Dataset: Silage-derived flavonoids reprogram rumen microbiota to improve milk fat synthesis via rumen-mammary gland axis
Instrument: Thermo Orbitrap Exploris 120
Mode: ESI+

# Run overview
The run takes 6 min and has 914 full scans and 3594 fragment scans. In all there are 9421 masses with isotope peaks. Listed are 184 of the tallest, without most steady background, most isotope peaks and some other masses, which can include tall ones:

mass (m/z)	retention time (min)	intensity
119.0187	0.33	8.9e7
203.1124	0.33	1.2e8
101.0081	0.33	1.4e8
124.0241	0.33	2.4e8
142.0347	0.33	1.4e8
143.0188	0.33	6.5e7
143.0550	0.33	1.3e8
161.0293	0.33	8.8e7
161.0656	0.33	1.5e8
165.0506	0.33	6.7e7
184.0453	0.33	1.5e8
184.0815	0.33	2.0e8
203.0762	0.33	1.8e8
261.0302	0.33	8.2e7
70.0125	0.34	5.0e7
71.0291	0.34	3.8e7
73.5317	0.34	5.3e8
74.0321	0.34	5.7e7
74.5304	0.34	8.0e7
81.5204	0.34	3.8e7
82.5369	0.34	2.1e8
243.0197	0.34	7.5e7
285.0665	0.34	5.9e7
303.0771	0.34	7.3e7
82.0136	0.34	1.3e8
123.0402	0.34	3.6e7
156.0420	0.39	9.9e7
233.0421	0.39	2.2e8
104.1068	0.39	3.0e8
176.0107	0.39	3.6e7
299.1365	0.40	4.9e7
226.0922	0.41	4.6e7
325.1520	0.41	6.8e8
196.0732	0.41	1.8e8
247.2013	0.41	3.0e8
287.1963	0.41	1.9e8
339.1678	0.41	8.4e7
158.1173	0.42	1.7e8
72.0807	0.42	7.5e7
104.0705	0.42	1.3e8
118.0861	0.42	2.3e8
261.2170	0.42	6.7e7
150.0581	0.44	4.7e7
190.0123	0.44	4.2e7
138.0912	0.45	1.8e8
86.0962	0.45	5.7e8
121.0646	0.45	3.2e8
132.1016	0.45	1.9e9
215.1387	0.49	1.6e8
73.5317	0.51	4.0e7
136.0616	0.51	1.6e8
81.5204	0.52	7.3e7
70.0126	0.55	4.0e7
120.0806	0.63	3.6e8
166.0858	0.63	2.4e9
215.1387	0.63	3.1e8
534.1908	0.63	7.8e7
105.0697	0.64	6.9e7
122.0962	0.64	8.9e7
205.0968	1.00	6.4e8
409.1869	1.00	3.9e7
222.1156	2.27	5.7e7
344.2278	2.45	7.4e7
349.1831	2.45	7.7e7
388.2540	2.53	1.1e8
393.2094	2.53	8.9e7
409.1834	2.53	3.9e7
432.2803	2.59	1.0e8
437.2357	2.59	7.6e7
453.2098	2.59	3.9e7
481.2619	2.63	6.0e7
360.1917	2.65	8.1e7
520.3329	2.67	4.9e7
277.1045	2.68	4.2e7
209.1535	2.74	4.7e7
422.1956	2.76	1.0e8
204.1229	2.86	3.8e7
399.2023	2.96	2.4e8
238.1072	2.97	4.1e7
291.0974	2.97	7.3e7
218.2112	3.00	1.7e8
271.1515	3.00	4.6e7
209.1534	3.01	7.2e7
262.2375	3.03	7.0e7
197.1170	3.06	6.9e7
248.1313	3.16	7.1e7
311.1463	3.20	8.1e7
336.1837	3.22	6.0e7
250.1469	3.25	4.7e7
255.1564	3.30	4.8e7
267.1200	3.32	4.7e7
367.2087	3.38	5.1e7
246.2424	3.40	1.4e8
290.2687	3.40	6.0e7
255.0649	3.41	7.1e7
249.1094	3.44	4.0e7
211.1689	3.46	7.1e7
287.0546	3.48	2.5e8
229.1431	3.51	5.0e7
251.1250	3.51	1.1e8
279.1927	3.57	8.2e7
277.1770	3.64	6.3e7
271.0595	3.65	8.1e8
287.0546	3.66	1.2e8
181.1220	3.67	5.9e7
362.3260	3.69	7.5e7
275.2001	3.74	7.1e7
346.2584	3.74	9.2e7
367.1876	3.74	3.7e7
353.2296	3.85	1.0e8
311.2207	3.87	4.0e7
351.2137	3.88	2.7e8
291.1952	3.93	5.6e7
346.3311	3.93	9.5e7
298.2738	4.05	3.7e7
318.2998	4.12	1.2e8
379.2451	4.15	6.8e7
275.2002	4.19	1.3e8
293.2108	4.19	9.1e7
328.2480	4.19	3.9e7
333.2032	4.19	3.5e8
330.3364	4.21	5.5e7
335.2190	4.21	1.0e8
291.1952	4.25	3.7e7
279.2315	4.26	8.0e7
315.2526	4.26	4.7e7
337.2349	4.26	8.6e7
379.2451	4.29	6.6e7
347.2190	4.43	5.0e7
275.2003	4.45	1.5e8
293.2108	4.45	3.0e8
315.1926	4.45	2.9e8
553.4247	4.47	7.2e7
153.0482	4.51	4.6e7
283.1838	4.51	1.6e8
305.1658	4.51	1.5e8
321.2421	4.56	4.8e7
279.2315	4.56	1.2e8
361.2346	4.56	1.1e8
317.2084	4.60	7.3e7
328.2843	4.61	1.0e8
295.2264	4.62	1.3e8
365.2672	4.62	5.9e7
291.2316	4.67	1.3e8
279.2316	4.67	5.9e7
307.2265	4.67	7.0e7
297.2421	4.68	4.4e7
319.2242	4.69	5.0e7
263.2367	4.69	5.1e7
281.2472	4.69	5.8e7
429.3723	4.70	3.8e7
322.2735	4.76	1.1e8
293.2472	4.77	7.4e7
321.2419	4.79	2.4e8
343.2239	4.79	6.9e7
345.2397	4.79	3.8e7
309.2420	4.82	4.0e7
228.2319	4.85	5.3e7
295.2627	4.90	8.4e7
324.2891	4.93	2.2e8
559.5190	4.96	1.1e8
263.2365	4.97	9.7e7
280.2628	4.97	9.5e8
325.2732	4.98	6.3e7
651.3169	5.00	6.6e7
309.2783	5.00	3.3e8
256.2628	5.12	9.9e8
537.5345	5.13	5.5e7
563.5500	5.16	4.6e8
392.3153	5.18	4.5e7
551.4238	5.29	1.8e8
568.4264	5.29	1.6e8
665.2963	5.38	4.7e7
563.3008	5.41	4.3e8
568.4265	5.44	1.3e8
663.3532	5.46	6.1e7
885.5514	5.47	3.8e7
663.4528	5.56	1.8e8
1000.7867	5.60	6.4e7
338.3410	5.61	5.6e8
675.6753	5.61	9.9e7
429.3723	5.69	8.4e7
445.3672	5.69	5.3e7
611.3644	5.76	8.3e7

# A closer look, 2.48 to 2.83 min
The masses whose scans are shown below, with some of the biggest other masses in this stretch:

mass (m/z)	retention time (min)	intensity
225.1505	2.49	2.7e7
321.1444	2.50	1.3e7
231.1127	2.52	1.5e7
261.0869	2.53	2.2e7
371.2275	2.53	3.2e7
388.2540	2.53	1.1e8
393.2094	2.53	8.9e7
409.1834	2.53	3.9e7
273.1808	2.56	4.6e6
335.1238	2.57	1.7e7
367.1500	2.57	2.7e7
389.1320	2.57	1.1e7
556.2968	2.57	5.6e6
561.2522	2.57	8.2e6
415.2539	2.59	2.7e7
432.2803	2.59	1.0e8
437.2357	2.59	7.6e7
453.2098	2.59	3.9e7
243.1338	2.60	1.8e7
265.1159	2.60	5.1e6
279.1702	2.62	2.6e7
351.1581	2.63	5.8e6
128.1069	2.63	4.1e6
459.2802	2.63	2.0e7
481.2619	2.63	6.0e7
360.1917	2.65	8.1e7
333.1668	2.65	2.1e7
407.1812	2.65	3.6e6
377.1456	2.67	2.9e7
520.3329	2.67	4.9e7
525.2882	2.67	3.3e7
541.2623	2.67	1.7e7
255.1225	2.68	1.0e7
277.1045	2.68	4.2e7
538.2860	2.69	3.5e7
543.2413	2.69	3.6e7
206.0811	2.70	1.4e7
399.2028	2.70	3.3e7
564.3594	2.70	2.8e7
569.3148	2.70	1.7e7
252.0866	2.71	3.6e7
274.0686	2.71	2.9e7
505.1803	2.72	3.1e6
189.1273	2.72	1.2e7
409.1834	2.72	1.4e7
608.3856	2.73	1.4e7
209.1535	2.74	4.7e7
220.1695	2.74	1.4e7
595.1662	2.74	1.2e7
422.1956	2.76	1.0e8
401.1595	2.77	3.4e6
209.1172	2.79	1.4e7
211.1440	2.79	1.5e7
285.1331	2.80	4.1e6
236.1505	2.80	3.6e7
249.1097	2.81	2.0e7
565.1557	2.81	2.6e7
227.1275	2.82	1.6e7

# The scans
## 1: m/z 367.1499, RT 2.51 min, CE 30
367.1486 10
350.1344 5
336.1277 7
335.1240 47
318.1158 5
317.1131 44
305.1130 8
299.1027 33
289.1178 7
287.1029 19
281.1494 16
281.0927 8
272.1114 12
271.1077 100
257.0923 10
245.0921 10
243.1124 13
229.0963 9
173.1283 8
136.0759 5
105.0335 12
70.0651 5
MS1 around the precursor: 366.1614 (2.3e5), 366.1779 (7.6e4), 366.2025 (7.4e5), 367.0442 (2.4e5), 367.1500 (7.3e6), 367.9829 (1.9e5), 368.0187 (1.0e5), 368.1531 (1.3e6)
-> Likely formula C17H22N2O7 ([M+H]+, ion C17H23N2O7+).
Peak assignments: 70.0651 C4H8N+; 105.0335 C7H5O+; 136.0759 C8H10NO+; 173.1283 C8H17N2O2+; 229.0963 C13H13N2O2+; 243.1124 C14H15N2O2+; 245.0921 C13H13N2O3+; 257.0923 C14H13N2O3+; 271.1077 C15H15N2O3+; 281.0927 C16H13N2O3+; 281.1494 C14H21N2O4+ loss of C3H2O3; 287.1029 C15H15N2O4+; 289.1178 C15H17N2O4+ loss of C2H6O3; 299.1027 C16H15N2O4+; 305.1130 C15H17N2O5+ loss of C2H6O2; 317.1131 C16H17N2O5+; 335.1240 C16H19N2O6+ loss of CH4O; 367.1486 C17H23N2O7+ (precursor)

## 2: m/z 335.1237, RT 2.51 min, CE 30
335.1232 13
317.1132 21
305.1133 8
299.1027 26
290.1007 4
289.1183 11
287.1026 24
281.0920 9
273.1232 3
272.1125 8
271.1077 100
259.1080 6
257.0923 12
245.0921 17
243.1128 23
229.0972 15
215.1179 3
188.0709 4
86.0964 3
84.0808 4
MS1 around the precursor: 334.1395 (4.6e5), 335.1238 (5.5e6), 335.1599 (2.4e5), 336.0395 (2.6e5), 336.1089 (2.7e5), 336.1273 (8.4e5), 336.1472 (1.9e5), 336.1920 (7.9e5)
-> Elutes with scan 1, which has this ion among its fragments, so it may be a piece formed before the scan. Without that clue: Ion formula C16H19N2O6+; adduct and structure open.
Peak assignments: 229.0972 C13H13N2O2+; 243.1128 C14H15N2O2+ loss of C2H4O4; 245.0921 C13H13N2O3+ loss of C3H6O3; 257.0923 C14H13N2O3+ loss of C2H6O3; 259.1080 C14H15N2O3+ loss of C2H4O3; 271.1077 C15H15N2O3+ loss of CH2O2 + H2O; 281.0920 C16H13N2O3+ loss of 3 H2O; 287.1026 C15H15N2O4+ loss of CH4O2; 289.1183 C15H17N2O4+ loss of CH2O2; 299.1027 C16H15N2O4+ loss of 2 H2O; 305.1133 C15H17N2O5+ loss of CH2O; 317.1132 C16H17N2O5+ loss of H2O; 335.1232 C16H19N2O6+ (precursor)

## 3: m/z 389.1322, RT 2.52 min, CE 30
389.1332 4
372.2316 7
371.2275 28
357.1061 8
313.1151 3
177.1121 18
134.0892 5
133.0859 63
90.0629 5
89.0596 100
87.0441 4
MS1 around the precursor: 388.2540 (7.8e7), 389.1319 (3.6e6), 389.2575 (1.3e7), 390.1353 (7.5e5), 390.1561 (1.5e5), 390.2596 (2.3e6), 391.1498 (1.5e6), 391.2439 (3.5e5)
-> Elutes with scan 1, and the two masses fit one molecule, C17H22N2O7, as [M+H]+ there and [M+Na]+ here. That would make the ion C17H22N2NaO7+.
Peak assignments: 89.0596 C4H9O2+; 133.0859 C6H13O3+; 177.1121 C8H17O4+; 357.1061 C16H18N2NaO6+ loss of CH4O; 389.1332 C17H22N2NaO7+ (precursor)

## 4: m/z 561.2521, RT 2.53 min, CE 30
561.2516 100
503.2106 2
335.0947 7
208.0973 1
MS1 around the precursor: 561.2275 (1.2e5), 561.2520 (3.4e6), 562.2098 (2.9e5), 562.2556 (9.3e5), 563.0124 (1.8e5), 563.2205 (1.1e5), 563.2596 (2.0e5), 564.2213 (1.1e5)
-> Likely formula C24H42O13 ([M+Na]+, ion C24H42NaO13+). This ion alone may not settle the call.
Peak assignments: 335.0947 C11H20NaO10+; 561.2516 C24H42NaO13+ (precursor)

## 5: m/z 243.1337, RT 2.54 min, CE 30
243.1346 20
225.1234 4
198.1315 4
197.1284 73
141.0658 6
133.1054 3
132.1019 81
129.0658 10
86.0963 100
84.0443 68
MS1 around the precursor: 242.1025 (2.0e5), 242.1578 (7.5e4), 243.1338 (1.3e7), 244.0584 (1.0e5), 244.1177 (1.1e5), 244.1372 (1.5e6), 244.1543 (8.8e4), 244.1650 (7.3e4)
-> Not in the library, but it fragments like Pyroglutamylvaline (CC(C)C(NC(=O)C1CCC(=O)N1)C(=O)O) offset by +14.0157 = +CH2. Ion C11H19N2O4+, neutral C11H18N2O4. Most simply one more CH2 (methylated form or homolog), position undetermined. The link is tentative.
Peak assignments: 84.0443 C4H6NO+; 86.0963 C5H12N+; 129.0658 C5H9N2O2+; 132.1019 C6H14NO2+; 197.1284 C10H17N2O2+ loss of CH2O2; 225.1234 C11H17N2O3+ loss of H2O; 243.1346 C11H19N2O4+ (precursor)

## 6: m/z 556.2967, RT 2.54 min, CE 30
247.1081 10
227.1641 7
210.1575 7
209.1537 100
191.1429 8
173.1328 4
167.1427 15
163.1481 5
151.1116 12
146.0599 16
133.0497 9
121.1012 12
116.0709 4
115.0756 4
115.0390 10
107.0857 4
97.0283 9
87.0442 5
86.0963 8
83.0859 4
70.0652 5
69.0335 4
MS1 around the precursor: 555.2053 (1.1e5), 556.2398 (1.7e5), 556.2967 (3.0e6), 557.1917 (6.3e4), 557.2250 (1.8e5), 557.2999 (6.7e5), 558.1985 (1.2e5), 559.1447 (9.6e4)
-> Appears at about the same time as scan 4, and together they fit one molecule, C24H42O13, as [M+Na]+ there and [M+NH4]+ here. So this ion is probably C24H46NO13+.
Peak assignments: 69.0335 C4H5O+; 83.0859 C6H11+; 87.0442 C4H7O2+; 97.0283 C5H5O2+; 115.0390 C5H7O3+; 121.1012 C9H13+; 133.0497 C5H9O4+; 151.1116 C10H15O+; 163.1481 C12H19+; 167.1427 C11H19O+; 173.1328 C13H17+; 191.1429 C13H19O+; 209.1537 C13H21O2+; 227.1641 C13H23O3+

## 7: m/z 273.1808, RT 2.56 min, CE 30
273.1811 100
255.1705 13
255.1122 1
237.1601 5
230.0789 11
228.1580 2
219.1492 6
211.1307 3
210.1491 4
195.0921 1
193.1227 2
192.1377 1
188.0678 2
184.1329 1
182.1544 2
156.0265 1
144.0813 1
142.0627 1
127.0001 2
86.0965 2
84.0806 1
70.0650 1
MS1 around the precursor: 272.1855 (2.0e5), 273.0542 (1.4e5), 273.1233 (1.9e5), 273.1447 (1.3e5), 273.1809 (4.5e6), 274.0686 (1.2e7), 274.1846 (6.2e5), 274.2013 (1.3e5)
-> Best ion formula, uncertain: C13H25N2O4+. This spectrum alone may not be enough to confirm it.
Peak assignments: 70.0650 C4H8N+; 84.0806 C5H10N+; 86.0965 C5H12N+; 144.0813 C10H10N+; 182.1544 C11H20NO+ loss of C2H5NO3; 184.1329 C10H18NO2+ loss of C3H7NO2; 192.1377 C12H18NO+; 193.1227 C12H17O2+; 210.1491 C12H20NO2+ loss of CH5NO2; 219.1492 C13H19N2O+ loss of 3 H2O; 237.1601 C13H21N2O2+ loss of 2 H2O; 255.1705 C13H23N2O3+ loss of H2O; 273.1811 C13H25N2O4+ (precursor)

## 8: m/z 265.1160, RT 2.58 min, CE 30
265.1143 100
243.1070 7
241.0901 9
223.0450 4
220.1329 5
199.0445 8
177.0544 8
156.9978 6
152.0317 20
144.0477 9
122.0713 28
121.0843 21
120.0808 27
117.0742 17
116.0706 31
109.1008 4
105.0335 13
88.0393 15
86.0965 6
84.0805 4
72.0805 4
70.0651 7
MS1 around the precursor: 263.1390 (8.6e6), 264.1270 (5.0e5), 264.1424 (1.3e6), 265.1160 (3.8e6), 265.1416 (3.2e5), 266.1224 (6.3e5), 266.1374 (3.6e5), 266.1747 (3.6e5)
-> Ion formula C11H18N2NaO4+; adduct and structure open. This ion alone may not settle the call.
Peak assignments: 70.0651 C4H8N+; 72.0805 C4H10N+; 84.0805 C5H10N+; 86.0965 C5H12N+; 88.0393 C3H6NO2+; 105.0335 C7H5O+; 109.1008 C8H13+; 116.0706 C5H10NO2+; 120.0808 C8H10N+; 152.0317 C5H7NNaO3+; 177.0544 C10H9O3+; 265.1143 C11H18N2NaO4+ (precursor)

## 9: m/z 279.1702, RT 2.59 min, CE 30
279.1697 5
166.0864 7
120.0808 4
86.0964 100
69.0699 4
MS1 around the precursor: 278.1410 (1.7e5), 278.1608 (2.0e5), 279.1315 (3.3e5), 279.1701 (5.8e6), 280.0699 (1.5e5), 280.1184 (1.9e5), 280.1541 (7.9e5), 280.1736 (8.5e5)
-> Putatively H-Leu-Phe-OH (C15H22N2O3, [M+H]+): CC(C)CC(N)C(=O)NC(Cc1ccccc1)C(=O)O No standard was run, so an isomer is possible. Belongs to Organic acids and derivatives / Carboxylic acids and derivatives.
Peak assignments: 69.0699 C5H9+; 86.0964 C5H12N+; 120.0808 C8H10N+; 166.0864 C9H12NO2+; 279.1697 C15H23N2O3+ (precursor)

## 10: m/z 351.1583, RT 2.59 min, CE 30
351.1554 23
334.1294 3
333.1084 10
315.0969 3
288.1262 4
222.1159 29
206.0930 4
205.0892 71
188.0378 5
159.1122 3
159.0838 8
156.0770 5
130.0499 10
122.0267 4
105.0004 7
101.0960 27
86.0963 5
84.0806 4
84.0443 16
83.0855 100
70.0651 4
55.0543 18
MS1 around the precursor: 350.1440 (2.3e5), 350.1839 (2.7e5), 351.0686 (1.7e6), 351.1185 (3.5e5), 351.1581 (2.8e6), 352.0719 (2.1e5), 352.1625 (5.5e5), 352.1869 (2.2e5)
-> Likely formula C14H26N2O6S ([M+H]+, ion C14H27N2O6S+). Likely class: Carboxylic acids and derivatives.
Peak assignments: 55.0543 C4H7+; 70.0651 C4H8N+; 83.0855 C6H11+; 84.0443 C4H6NO+; 84.0806 C5H10N+; 86.0963 C5H12N+; 101.0960 C6H13O+; 105.0004 C3H5O2S+; 130.0499 C5H8NO3+; 159.0838 C8H15OS+; 188.0378 C7H10NO3S+; 205.0892 C9H17O3S+; 222.1159 C9H20NO3S+; 351.1554 C14H27N2O6S+ (precursor)

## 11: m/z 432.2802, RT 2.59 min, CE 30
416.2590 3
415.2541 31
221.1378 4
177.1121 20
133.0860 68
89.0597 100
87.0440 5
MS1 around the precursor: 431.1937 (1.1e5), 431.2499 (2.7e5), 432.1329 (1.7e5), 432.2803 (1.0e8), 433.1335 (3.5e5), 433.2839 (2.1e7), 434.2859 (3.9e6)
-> Likely Nonaethylene glycol, OCCOCCOCCOCCOCCOCCOCCOCCOCCO (C18H38O10, [M+NH4]+).
Peak assignments: 87.0440 C4H7O2+; 89.0597 C4H9O2+ from *CCOCCO; 133.0860 C6H13O3+ from *CCOCCOCCO; 177.1121 C8H17O4+ from *CCOCCOCCOCCO; 221.1378 C10H21O5+ from *CCOCCOCCOCCOCCO; 415.2541 C18H39O10+ loss of NH3
Possible structures for C18H38O10 [M+NH4]+ (probability): Nonaethylene glycol, OCCOCCOCCOCCOCCOCCOCCOCCOCCO 0.88; other 0.12

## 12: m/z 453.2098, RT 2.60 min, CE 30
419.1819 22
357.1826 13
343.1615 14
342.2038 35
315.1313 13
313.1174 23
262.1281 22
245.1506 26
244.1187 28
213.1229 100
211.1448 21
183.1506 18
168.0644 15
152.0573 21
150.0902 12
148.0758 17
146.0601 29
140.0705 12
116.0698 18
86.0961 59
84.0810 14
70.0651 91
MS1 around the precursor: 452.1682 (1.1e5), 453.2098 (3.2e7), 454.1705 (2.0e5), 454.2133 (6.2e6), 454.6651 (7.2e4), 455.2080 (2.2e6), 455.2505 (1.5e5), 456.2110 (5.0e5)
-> Comes out with scan 11, and together they fit one molecule, C18H38O10, as [M+NH4]+ there and [M+K]+ here. From this scan alone: By mass alone: 140.0705 C7H10NO2+, 86.0961 C5H12N+, 84.0810 C5H10N+, 70.0651 C4H8N+.

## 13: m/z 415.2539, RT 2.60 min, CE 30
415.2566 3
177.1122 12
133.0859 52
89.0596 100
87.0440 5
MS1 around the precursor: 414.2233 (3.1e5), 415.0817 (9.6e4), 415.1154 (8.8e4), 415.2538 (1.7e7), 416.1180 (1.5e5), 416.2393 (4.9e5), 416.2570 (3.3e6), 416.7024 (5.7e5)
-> Comes out with scan 11, and together they fit one molecule, C18H38O10, as [M+NH4]+ there and [M+H]+ here. [M+H]+ of C18H38O10. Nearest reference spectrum Nonaethylene glycol, OCCOCCOCCOCCOCCOCCOCCOCCOCCO; the fit is partial, so an isomer is as likely.
Peak assignments: 87.0440 C4H7O2+; 89.0596 C4H9O2+; 133.0859 C6H13O3+; 177.1122 C8H17O4+; 415.2566 C18H39O10+ (precursor)

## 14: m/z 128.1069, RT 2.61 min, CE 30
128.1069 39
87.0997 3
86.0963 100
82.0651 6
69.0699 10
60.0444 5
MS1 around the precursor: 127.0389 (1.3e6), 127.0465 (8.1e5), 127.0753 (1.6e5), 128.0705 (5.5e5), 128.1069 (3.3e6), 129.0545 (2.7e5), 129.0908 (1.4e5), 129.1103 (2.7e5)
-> Ion formula C7H14NO+; adduct and structure open.
Peak assignments: 60.0444 C2H6NO+ loss of C5H8; 69.0699 C5H9+ loss of C2H5NO; 82.0651 C5H8N+ loss of C2H6O; 86.0963 C5H12N+ loss of C2H2O; 128.1069 C7H14NO+ (precursor)

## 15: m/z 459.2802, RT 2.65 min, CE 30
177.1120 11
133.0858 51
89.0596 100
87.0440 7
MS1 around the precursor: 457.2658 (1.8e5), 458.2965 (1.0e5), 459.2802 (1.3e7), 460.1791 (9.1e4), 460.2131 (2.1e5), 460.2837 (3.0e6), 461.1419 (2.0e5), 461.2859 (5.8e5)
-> Best structure, with high confidence: decaethylene glycol, OCCOCCOCCOCCOCCOCCOCCOCCOCCOCCO (C20H42O11, [M+H]+). Likely class: Organooxygen compounds.
Peak assignments: 87.0440 C4H7O2+; 89.0596 C4H9O2+ from *CCOCCO; 133.0858 C6H13O3+ from *CCOCCOCCO; 177.1120 C8H17O4+ from *CCOCCOCCOCCO
Possible structures for C20H42O11 [M+H]+ (probability): decaethylene glycol, OCCOCCOCCOCCOCCOCCOCCOCCOCCOCCO 0.91; other 0.09

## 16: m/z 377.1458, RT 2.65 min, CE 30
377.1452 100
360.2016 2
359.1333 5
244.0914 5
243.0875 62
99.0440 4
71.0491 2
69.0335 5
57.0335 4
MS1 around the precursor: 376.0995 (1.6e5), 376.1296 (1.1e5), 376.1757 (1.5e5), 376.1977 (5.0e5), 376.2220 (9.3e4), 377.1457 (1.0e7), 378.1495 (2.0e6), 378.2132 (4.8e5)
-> Putatively Riboflavin (C17H20N4O6, [M+H]+): Cc1cc2nc3c(=O)[nH]c(=O)nc-3n(CC(O)C(O)C(O)CO)c2cc1C Regioisomers cannot be ruled out by MS2. (Organoheterocyclic compounds > Pteridines and derivatives).
Peak assignments: 57.0335 C3H5O+; 69.0335 C4H5O+; 71.0491 C4H7O+; 99.0440 C5H7O2+; 243.0875 C12H11N4O2+ from *n1c2nc(=O)[nH]c(=O)c-2nc2cc(C)c(C)cc21; 377.1452 C17H21N4O6+ (precursor)

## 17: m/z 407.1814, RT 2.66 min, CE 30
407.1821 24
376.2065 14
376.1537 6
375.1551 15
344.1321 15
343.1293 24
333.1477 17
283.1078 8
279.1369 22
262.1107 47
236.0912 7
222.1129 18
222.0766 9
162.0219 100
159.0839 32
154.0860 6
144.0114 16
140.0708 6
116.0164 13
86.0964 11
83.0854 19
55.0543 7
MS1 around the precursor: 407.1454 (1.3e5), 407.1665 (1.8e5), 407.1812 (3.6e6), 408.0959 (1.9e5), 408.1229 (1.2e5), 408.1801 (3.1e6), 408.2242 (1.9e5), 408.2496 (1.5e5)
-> Mass differences fit CH4O to 375.1551. By mass alone: 154.0860 C8H12NO2+, 140.0708 C7H10NO2+, 86.0964 C5H12N+, 83.0854 C6H11+, 55.0543 C4H7+.

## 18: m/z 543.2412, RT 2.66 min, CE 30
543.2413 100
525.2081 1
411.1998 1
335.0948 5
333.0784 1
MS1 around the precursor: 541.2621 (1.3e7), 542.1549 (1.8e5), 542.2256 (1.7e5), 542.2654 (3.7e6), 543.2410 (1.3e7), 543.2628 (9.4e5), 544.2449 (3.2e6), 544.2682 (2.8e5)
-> Likely formula C24H40O12 ([M+Na]+, ion C24H40NaO12+).
Peak assignments: 333.0784 C11H18NaO10+; 335.0948 C11H20NaO10+; 411.1998 C19H32NaO8+; 543.2413 C24H40NaO12+ (precursor)

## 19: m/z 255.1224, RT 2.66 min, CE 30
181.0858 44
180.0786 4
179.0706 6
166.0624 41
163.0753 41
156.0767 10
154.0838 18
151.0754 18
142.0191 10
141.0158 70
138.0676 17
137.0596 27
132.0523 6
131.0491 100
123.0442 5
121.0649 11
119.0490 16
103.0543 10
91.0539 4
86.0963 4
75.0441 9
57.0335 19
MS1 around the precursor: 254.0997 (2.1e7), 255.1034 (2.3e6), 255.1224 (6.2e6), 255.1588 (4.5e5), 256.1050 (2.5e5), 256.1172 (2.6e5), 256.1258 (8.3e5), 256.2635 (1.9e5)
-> Likely formula C13H18O5 ([M+H]+, ion C13H19O5+).
Peak assignments: 57.0335 C3H5O+; 75.0441 C3H7O2+; 91.0539 C7H7+; 103.0543 C8H7+; 119.0490 C8H7O+; 121.0649 C8H9O+; 123.0442 C7H7O2+; 131.0491 C9H7O+; 137.0596 C8H9O2+; 138.0676 C8H10O2+•; 151.0754 C9H11O2+; 163.0753 C10H11O2+ loss of C3H8O3; 166.0624 C9H10O3+•; 179.0706 C10H11O3+ loss of C3H8O2; 181.0858 C10H13O3+ loss of C3H6O2

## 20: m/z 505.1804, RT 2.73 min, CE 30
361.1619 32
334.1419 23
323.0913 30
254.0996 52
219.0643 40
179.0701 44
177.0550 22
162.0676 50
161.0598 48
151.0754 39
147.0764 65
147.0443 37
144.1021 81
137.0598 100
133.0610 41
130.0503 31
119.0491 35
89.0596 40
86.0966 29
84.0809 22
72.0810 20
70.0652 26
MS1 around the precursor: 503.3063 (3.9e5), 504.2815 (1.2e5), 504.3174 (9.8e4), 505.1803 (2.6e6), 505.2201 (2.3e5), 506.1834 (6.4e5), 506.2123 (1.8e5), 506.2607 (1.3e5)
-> By mass alone: 151.0754 C9H11O2+, 147.0764 C5H11N2O3+, 144.1021 C7H14NO2+, 137.0598 C8H9O2+, 130.0503 C5H8NO3+, 89.0596 C4H9O2+, 86.0966 C5H12N+, 84.0809 C5H10N+, 72.0810 C4H10N+, 70.0652 C4H8N+.

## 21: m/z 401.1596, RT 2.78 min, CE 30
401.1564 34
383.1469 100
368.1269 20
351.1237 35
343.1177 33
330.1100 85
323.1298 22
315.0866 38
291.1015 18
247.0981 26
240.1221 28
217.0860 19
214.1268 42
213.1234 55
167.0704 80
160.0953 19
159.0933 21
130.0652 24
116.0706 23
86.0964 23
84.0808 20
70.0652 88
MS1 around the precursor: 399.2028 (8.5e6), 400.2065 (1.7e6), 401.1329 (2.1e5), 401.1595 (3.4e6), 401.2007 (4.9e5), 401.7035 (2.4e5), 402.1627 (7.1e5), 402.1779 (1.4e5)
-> By mass alone: 167.0704 C9H11O3+, 130.0652 C9H8N+, 116.0706 C5H10NO2+, 86.0964 C5H12N+, 84.0808 C5H10N+, 70.0652 C4H8N+.

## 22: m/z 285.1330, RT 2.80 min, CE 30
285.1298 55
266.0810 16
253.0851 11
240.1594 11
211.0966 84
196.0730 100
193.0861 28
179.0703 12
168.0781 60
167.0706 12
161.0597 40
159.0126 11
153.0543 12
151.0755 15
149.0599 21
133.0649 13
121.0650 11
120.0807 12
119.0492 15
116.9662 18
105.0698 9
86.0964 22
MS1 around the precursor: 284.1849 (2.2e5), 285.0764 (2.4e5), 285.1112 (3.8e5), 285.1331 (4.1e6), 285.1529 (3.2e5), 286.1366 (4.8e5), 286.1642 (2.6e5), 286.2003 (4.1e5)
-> By mass alone: 167.0706 C9H11O3+, 153.0543 C8H9O3+, 151.0755 C9H11O2+, 121.0650 C8H9O+, 120.0807 C8H10N+, 105.0698 C8H9+, 86.0964 C5H12N+.

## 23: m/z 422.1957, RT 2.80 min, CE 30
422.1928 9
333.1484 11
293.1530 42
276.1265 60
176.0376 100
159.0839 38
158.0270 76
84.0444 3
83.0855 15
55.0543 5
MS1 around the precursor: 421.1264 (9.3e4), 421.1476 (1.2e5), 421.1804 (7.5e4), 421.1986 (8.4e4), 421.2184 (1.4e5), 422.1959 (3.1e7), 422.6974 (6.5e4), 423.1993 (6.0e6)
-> Likely formula C17H31N3O7S ([M+H]+, ion C17H32N3O7S+).
Peak assignments: 55.0543 C4H7+; 83.0855 C6H11+; 158.0270 C6H8NO2S+; 159.0839 C8H15OS+; 176.0376 C6H10NO3S+; 276.1265 C12H22NO4S+; 293.1530 C12H25N2O4S+; 333.1484 C14H25N2O5S+ loss of C3H7NO2; 422.1928 C17H32N3O7S+ (precursor)

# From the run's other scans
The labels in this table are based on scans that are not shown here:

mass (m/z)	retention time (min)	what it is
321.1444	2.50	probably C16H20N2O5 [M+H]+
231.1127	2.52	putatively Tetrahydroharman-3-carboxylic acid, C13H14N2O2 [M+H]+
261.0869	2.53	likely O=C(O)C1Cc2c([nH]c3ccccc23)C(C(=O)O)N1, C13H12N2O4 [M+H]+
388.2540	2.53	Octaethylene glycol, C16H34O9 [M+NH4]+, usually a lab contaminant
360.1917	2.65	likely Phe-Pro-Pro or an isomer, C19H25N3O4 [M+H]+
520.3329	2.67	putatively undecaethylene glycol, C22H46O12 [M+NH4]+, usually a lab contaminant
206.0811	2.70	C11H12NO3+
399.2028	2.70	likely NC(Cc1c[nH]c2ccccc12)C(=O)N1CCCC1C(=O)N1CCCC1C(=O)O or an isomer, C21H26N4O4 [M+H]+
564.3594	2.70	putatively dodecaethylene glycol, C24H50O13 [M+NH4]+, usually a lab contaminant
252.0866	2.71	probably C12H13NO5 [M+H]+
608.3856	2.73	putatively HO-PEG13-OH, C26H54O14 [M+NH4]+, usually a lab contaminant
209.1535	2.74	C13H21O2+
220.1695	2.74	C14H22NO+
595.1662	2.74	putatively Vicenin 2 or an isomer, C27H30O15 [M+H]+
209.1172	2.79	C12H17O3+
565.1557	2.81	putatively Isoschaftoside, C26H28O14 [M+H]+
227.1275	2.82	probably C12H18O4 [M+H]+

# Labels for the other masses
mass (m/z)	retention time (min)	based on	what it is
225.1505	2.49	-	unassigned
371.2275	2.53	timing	probably [M+H]+ of the molecule that gives 388.2540 (Octaethylene glycol), usually a lab contaminant
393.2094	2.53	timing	probably [M+Na]+ of the molecule that gives 388.2540 (Octaethylene glycol), usually a lab contaminant
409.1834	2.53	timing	probably [M+K]+ of the molecule that gives 388.2540 (Octaethylene glycol), usually a lab contaminant
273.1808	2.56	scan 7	tentatively C13H25N2O4+
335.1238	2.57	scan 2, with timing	C16H19N2O6+, probably an in-source fragment of the molecule that gives 367.1500 (C17H22N2O7)
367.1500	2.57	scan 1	probably C17H22N2O7 [M+H]+
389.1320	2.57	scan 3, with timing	probably [M+Na]+ of the molecule that gives 367.1500 (C17H22N2O7)
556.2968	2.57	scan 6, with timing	probably [M+NH4]+ of the molecule that gives 561.2522 (C24H42O13)
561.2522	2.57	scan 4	probably C24H42O13 [M+Na]+
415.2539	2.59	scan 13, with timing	probably [M+H]+ of the molecule that gives 432.2803 (likely Nonaethylene glycol), usually a lab contaminant
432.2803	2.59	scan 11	likely Nonaethylene glycol, C18H38O10 [M+NH4]+, usually a lab contaminant
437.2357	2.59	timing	probably [M+Na]+ of the molecule that gives 432.2803 (likely Nonaethylene glycol), usually a lab contaminant
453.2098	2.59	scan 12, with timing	probably [M+K]+ of the molecule that gives 432.2803 (likely Nonaethylene glycol), usually a lab contaminant
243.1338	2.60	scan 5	C11H19N2O4+
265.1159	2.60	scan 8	probably C11H18N2NaO4+
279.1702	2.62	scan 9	putatively H-Leu-Phe-OH or an isomer, C15H22N2O3 [M+H]+
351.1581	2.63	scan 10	probably C14H26N2O6S [M+H]+
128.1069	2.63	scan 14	C7H14NO+
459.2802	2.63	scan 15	decaethylene glycol, C20H42O11 [M+H]+, usually a lab contaminant
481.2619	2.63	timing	probably [M+Na]+ of the molecule that gives 459.2802 (decaethylene glycol), usually a lab contaminant
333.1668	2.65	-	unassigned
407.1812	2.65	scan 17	unassigned
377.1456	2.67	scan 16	putatively Riboflavin, C17H20N4O6 [M+H]+
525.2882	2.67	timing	probably [M+Na]+ of the molecule that gives 520.3329 (putatively undecaethylene glycol), usually a lab contaminant
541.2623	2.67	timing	probably [M+K]+ of the molecule that gives 520.3329 (putatively undecaethylene glycol), usually a lab contaminant
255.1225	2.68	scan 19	probably C13H18O5 [M+H]+
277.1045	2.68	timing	probably [M+Na]+ of the molecule that gives 255.1225 (C13H18O5)
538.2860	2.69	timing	probably [M+NH4]+ of the molecule that gives 543.2413 (C24H40O12)
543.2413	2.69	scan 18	probably C24H40O12 [M+Na]+
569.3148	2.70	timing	probably [M+Na]+ of the molecule that gives 564.3594 (putatively dodecaethylene glycol), usually a lab contaminant
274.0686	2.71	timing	probably [M+Na]+ of the molecule that gives 252.0866 (C12H13NO5)
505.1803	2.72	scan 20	unassigned
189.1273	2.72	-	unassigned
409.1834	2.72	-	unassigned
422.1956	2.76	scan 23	probably C17H31N3O7S [M+H]+
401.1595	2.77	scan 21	unassigned
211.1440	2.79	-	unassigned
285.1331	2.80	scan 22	unassigned
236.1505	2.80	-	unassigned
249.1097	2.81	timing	probably [M+Na]+ of the molecule that gives 227.1275 (C12H18O4)

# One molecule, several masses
- At 2.53 min, 4 masses probably come from one molecule, Octaethylene glycol (C16H34O9), usually a lab contaminant: 388.2540 [M+NH4]+, 371.2275 [M+H]+, 393.2094 [M+Na]+ and 409.1834 [M+K]+.
- At 2.57 min, 3 masses probably come from one molecule, C17H22N2O7: 367.1500 [M+H]+, 389.1320 [M+Na]+ and 335.1238 fragment.
- At 2.57 min, 2 masses probably come from one molecule, C24H42O13: 561.2522 [M+Na]+ and 556.2968 [M+NH4]+.
- At 2.59 min, 4 masses probably come from one molecule, likely Nonaethylene glycol (C18H38O10), usually a lab contaminant: 432.2803 [M+NH4]+, 415.2539 [M+H]+, 437.2357 [M+Na]+ and 453.2098 [M+K]+.
- At 2.63 min, 2 masses probably come from one molecule, decaethylene glycol (C20H42O11), usually a lab contaminant: 459.2802 [M+H]+ and 481.2619 [M+Na]+.
- At 2.67 min, 3 masses probably come from one molecule, putatively undecaethylene glycol (C22H46O12), usually a lab contaminant: 520.3329 [M+NH4]+, 525.2882 [M+Na]+ and 541.2623 [M+K]+.
- At 2.68 min, 2 masses probably come from one molecule, C13H18O5: 255.1225 [M+H]+ and 277.1045 [M+Na]+.
- At 2.69 min, 2 masses probably come from one molecule, C24H40O12: 543.2413 [M+Na]+ and 538.2860 [M+NH4]+.
- At 2.70 min, 2 masses probably come from one molecule, putatively dodecaethylene glycol (C24H50O13), usually a lab contaminant: 564.3594 [M+NH4]+ and 569.3148 [M+Na]+.
- At 2.71 min, 2 masses probably come from one molecule, C12H13NO5: 252.0866 [M+H]+ and 274.0686 [M+Na]+.
- At 2.82 min, 2 masses probably come from one molecule, C12H18O4: 227.1275 [M+H]+ and 249.1097 [M+Na]+.